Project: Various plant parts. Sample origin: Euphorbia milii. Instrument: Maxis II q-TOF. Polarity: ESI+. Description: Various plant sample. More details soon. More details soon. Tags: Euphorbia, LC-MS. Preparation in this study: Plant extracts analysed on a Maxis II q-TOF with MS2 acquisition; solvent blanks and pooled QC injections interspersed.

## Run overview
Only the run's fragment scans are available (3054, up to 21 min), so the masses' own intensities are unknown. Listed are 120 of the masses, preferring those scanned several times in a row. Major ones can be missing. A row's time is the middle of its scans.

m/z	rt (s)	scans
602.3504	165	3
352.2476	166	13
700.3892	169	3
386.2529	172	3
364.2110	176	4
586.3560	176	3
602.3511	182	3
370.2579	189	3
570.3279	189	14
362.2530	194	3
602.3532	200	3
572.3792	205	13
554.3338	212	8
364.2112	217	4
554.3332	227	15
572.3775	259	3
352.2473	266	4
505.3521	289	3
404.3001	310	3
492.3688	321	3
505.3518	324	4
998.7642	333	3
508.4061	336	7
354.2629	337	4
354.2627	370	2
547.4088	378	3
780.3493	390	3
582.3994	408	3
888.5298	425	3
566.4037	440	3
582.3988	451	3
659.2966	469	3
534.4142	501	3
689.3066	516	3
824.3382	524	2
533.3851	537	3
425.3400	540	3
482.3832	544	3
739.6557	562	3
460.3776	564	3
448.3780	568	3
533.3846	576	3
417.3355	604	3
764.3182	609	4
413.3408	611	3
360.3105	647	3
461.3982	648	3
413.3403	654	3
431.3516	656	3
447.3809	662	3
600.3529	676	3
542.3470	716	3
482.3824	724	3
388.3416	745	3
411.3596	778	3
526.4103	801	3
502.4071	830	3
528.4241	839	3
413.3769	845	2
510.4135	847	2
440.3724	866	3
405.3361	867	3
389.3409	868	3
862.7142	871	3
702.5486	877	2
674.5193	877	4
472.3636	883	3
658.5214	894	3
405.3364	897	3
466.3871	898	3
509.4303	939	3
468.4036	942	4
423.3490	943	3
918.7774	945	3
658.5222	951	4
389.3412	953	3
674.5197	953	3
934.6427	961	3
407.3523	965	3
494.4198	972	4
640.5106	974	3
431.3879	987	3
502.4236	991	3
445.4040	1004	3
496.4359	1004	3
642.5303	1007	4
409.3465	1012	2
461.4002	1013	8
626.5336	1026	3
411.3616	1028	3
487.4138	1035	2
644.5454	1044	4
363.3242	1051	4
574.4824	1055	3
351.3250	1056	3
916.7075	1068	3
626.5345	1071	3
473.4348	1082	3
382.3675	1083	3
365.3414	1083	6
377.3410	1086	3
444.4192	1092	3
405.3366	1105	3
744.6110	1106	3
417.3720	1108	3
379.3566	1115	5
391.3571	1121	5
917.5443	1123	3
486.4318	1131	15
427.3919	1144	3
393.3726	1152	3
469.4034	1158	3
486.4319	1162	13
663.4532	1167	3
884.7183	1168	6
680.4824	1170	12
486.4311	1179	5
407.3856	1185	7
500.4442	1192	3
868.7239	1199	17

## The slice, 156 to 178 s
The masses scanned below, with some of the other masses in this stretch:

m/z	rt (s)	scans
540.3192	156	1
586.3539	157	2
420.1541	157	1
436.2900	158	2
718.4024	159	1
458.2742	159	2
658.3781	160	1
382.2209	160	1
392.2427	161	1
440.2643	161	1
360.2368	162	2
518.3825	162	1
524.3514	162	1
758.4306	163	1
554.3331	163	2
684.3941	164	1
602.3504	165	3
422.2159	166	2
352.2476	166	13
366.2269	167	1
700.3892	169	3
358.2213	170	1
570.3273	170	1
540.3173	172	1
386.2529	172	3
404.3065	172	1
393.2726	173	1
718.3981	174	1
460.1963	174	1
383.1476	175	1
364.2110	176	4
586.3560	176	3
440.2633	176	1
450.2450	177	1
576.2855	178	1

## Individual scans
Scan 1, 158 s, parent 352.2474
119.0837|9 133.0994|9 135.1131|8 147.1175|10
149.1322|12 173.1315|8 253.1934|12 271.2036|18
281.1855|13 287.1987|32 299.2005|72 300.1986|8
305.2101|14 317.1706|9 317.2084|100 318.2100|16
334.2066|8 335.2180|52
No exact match. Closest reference: Isolactarorufin, CC1(C)CC2C(C1)C(C)(O)C13CC1(COC3=O)C2O ([M+NH4]+ 284.1856), shifted by +68.0626 (+C5H8). Likely C20H30O4, observed as [M+NH4]+. The scaffold is a hypothesis.
Peaks:
- 119.0837 C9H11+
- 147.1175 C11H15+
- 173.1315 C13H17+
- 253.1934 C19H25+
- 271.2036 C19H27O+
- 299.2005 C20H27O2+ (2 H2O + NH3 lost)
- 317.2084 C20H29O3+ (H2O + NH3 lost)
- 335.2180 C20H31O4+ (NH3 lost)

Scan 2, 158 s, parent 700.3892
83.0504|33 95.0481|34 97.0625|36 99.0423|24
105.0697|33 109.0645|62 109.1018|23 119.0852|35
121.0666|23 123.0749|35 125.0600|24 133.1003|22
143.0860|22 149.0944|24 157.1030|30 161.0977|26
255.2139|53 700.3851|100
Ion formula probably C35H58NO13+.
Peaks:
- 83.0504 C5H7O+
- 95.0481 C6H7O+
- 99.0423 C5H7O2+
- 105.0697 C8H9+
- 109.0645 C7H9O+
- 109.1018 C8H13+
- 119.0852 C9H11+
- 125.0600 C7H9O2+
- 143.0860 C11H11+
- 149.0944 C10H13O+
- 161.0977 C11H13O+
- 700.3851 C35H58NO13+ (precursor)

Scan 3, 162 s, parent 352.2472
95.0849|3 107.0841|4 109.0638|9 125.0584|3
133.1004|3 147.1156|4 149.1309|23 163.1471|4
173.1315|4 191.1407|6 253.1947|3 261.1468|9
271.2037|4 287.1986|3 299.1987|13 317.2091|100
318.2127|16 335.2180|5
Likely formula C20H30O4 ([M+NH4]+, ion C20H34NO4+).
Peaks:
- 109.0638 C7H9O+
- 163.1471 C12H19+
- 173.1315 C13H17+
- 191.1407 C13H19O+
- 299.1987 C20H27O2+ (2 H2O + NH3 lost)
- 317.2091 C20H29O3+ (H2O + NH3 lost)
- 335.2180 C20H31O4+ (NH3 lost)

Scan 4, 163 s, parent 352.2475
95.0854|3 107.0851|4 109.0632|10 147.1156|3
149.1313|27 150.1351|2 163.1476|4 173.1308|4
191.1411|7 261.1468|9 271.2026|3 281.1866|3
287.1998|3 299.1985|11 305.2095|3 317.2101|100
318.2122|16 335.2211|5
Likely formula C20H30O4 ([M+NH4]+, ion C20H34NO4+).
Peaks:
- 109.0632 C7H9O+
- 163.1476 C12H19+
- 173.1308 C13H17+
- 191.1411 C13H19O+
- 299.1985 C20H27O2+ (2 H2O + NH3 lost)
- 317.2101 C20H29O3+ (H2O + NH3 lost)
- 335.2211 C20H31O4+ (NH3 lost)

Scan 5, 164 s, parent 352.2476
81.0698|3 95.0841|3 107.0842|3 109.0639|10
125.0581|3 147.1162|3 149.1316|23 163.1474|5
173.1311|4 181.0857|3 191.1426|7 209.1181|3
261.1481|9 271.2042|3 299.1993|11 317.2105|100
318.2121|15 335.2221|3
Likely formula C20H30O4 ([M+NH4]+, ion C20H34NO4+).
Peaks:
- 109.0639 C7H9O+
- 163.1474 C12H19+
- 173.1311 C13H17+
- 191.1426 C13H19O+
- 299.1993 C20H27O2+ (2 H2O + NH3 lost)
- 317.2105 C20H29O3+ (H2O + NH3 lost)

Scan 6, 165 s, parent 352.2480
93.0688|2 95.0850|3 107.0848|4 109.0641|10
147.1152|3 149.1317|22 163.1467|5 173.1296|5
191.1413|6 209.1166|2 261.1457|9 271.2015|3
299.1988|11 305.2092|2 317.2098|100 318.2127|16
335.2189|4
Likely formula C20H30O4 ([M+NH4]+, ion C20H34NO4+).
Peaks:
- 109.0641 C7H9O+
- 163.1467 C12H19+
- 191.1413 C13H19O+
- 299.1988 C20H27O2+ (2 H2O + NH3 lost)
- 317.2098 C20H29O3+ (H2O + NH3 lost)

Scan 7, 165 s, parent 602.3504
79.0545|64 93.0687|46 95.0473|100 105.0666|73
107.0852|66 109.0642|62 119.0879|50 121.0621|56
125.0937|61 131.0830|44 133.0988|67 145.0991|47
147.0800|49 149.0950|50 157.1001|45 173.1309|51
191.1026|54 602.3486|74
Unknown.

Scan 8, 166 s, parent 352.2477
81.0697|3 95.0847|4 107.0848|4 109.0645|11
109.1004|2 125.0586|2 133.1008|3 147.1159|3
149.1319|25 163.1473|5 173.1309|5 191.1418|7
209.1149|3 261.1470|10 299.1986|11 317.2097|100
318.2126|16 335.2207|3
Likely formula C20H30O4 ([M+NH4]+, ion C20H34NO4+).
Peaks:
- 109.0645 C7H9O+
- 163.1473 C12H19+
- 173.1309 C13H17+
- 191.1418 C13H19O+
- 299.1986 C20H27O2+ (2 H2O + NH3 lost)
- 317.2097 C20H29O3+ (H2O + NH3 lost)

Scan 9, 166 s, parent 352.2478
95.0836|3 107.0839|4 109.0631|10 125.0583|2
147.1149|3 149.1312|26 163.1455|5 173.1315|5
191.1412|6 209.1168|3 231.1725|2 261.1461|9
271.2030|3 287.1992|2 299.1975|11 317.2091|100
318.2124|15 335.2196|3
Likely formula C20H30O4 ([M+NH4]+, ion C20H34NO4+).
Peaks:
- 109.0631 C7H9O+
- 173.1315 C13H17+
- 191.1412 C13H19O+
- 299.1975 C20H27O2+ (2 H2O + NH3 lost)
- 317.2091 C20H29O3+ (H2O + NH3 lost)

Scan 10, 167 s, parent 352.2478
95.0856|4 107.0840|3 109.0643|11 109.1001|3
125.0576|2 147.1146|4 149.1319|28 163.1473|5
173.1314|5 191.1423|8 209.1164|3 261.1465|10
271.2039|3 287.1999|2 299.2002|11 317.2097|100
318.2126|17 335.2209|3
Likely formula C20H30O4 ([M+NH4]+, ion C20H34NO4+).
Peaks:
- 95.0856 C7H11+
- 109.0643 C7H9O+
- 163.1473 C12H19+
- 173.1314 C13H17+
- 191.1423 C13H19O+
- 299.2002 C20H27O2+ (2 H2O + NH3 lost)
- 317.2097 C20H29O3+ (H2O + NH3 lost)

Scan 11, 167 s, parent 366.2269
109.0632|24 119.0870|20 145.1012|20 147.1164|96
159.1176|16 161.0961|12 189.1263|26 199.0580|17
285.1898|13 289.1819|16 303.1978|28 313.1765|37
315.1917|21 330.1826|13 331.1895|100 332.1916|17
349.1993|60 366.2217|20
Ion formula probably C20H32NO5+.
Peaks:
- 109.0632 C7H9O+
- 119.0870 C9H11+
- 145.1012 C11H13+
- 147.1164 C11H15+
- 159.1176 C12H15+
- 161.0961 C11H13O+
- 189.1263 C13H17O+
- 199.0580 C9H11O5+
- 289.1819 C18H25O3+ (C2H7NO2 lost)
- 303.1978 C19H27O3+ (CH5NO2 lost)
- 313.1765 C20H25O3+ (2 H2O + NH3 lost)
- 331.1895 C20H27O4+ (H2O + NH3 lost)
- 349.1993 C20H29O5+ (NH3 lost)

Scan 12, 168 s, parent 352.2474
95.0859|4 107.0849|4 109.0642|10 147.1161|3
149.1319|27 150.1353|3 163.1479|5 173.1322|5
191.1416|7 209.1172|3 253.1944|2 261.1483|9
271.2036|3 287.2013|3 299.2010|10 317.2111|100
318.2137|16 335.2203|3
Likely formula C20H30O4 ([M+NH4]+, ion C20H34NO4+).
Peaks:
- 109.0642 C7H9O+
- 163.1479 C12H19+
- 173.1322 C13H17+
- 191.1416 C13H19O+
- 299.2010 C20H27O2+ (2 H2O + NH3 lost)
- 317.2111 C20H29O3+ (H2O + NH3 lost)

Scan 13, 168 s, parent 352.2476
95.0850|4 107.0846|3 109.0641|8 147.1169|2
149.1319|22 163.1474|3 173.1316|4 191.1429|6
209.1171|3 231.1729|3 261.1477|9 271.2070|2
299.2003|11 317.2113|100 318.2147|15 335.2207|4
Likely formula C20H30O4 ([M+NH4]+, ion C20H34NO4+).
Peaks:
- 109.0641 C7H9O+
- 173.1316 C13H17+
- 191.1429 C13H19O+
- 299.2003 C20H27O2+ (2 H2O + NH3 lost)
- 317.2113 C20H29O3+ (H2O + NH3 lost)

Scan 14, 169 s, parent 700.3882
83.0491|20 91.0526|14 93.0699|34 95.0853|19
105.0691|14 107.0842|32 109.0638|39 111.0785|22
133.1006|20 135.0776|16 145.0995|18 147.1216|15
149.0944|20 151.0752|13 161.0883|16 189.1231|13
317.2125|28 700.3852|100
Unassigned.

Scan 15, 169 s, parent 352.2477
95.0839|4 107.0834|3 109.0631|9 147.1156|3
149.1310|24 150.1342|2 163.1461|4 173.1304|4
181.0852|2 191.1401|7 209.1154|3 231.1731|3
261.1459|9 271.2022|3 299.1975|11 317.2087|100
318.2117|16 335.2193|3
Likely formula C20H30O4 ([M+NH4]+, ion C20H34NO4+).
Peaks:
- 109.0631 C7H9O+
- 163.1461 C12H19+
- 173.1304 C13H17+
- 299.1975 C20H27O2+ (2 H2O + NH3 lost)
- 317.2087 C20H29O3+ (H2O + NH3 lost)

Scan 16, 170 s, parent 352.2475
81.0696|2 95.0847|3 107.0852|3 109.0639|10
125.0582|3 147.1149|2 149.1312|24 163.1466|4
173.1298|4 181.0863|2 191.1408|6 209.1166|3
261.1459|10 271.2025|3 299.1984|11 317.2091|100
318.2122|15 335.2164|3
Likely formula C20H30O4 ([M+NH4]+, ion C20H34NO4+).
Peaks:
- 109.0639 C7H9O+
- 191.1408 C13H19O+
- 299.1984 C20H27O2+ (2 H2O + NH3 lost)
- 317.2091 C20H29O3+ (H2O + NH3 lost)

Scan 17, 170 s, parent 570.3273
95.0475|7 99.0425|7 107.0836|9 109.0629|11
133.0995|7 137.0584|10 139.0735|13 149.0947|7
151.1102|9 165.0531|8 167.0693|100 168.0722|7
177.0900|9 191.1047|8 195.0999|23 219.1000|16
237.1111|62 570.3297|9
Ion formula probably C29H48NO10+. This scan alone may not settle the call.
Peaks:
- 95.0475 C6H7O+
- 99.0425 C5H7O2+
- 107.0836 C8H11+
- 109.0629 C7H9O+
- 137.0584 C8H9O2+
- 139.0735 C8H11O2+
- 149.0947 C10H13O+
- 151.1102 C10H15O+
- 165.0531 C9H9O3+
- 167.0693 C9H11O3+
- 177.0900 C11H13O2+
- 191.1047 C12H15O2+
- 195.0999 C11H15O3+
- 219.1000 C13H15O3+
- 237.1111 C13H17O4+
- 570.3297 C29H48NO10+ (precursor)

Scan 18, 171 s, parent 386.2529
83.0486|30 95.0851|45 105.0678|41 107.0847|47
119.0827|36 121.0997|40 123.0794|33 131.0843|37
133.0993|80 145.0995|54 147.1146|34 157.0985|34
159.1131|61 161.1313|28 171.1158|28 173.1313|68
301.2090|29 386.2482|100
Ion formula probably C20H36NO6+.
Peaks:
- 83.0486 C5H7O+
- 95.0851 C7H11+
- 105.0678 C8H9+
- 107.0847 C8H11+
- 123.0794 C8H11O+
- 131.0843 C10H11+
- 145.0995 C11H13+
- 171.1158 C13H15+
- 173.1313 C13H17+

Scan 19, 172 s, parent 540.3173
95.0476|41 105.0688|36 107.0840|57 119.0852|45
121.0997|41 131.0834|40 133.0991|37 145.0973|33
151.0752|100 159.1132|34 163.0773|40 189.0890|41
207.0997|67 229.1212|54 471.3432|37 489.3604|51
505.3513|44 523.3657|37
Likely formula C28H42O9 ([M+NH4]+, ion C28H46NO9+).
Peaks:
- 95.0476 C6H7O+
- 105.0688 C8H9+
- 107.0840 C8H11+
- 119.0852 C9H11+
- 131.0834 C10H11+
- 151.0752 C9H11O2+
- 189.0890 C12H13O2+
- 207.0997 C12H15O3+
- 229.1212 C15H17O2+

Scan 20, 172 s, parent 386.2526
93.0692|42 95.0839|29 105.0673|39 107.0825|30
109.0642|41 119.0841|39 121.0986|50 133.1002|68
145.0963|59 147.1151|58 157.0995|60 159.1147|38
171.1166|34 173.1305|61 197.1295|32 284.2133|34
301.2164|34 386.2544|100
Ion formula probably C20H36NO6+.
Peaks:
- 93.0692 C7H9+
- 95.0839 C7H11+
- 109.0642 C7H9O+
- 119.0841 C9H11+
- 147.1151 C11H15+
- 157.0995 C12H13+
- 159.1147 C12H15+
- 171.1166 C13H15+
- 173.1305 C13H17+
- 386.2544 C20H36NO6+ (precursor)

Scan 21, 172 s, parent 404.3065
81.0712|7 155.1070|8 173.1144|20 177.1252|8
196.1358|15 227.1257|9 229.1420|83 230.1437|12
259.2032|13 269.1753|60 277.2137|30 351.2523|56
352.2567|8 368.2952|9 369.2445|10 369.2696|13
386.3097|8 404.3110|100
Precursor loses H2O + NH3 to 369.2696. Small ions: 81.0712 C6H9+.

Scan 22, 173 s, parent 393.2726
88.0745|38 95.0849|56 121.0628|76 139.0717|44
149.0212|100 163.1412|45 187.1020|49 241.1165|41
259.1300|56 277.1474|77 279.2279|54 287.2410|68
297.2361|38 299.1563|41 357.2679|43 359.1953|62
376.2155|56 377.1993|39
Small ions: 88.0745 C4H10NO+.

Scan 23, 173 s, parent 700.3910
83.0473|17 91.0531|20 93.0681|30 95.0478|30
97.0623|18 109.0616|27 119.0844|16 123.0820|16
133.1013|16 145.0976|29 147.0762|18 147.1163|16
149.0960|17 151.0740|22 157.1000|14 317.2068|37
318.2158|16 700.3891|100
Small ions: 123.0820 C8H11O+.

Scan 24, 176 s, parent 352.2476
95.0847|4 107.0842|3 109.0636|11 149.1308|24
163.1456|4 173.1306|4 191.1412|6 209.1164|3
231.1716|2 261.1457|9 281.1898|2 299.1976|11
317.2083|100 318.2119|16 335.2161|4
Likely formula C20H30O4 ([M+NH4]+, ion C20H34NO4+).
Peaks:
- 95.0847 C7H11+
- 109.0636 C7H9O+
- 173.1306 C13H17+
- 191.1412 C13H19O+
- 299.1976 C20H27O2+ (2 H2O + NH3 lost)
- 317.2083 C20H29O3+ (H2O + NH3 lost)

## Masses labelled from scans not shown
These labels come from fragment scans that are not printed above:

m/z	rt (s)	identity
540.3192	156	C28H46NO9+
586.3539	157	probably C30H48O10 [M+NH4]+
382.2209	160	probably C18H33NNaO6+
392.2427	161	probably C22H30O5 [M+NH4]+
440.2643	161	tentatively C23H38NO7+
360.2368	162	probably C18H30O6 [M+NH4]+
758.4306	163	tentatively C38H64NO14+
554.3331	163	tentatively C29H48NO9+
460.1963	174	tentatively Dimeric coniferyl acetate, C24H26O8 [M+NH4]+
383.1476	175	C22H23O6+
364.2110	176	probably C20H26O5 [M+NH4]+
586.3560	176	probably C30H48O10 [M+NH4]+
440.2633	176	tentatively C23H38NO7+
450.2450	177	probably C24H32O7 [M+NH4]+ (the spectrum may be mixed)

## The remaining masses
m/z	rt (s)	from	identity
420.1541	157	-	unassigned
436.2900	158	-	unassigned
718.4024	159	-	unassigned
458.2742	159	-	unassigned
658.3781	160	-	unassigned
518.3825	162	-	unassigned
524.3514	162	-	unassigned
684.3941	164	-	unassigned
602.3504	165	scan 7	unassigned
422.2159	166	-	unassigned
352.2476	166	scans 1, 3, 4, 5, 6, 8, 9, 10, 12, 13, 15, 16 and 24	probably C20H30O4 [M+NH4]+
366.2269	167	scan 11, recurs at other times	tentatively C20H32NO5+ (perhaps background, or a peak's tail)
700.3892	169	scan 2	tentatively C35H58NO13+
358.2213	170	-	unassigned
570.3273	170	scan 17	tentatively C29H48NO10+
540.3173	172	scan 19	probably C28H42O9 [M+NH4]+
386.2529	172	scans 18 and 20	tentatively C20H36NO6+
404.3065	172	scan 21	unassigned
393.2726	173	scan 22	unassigned
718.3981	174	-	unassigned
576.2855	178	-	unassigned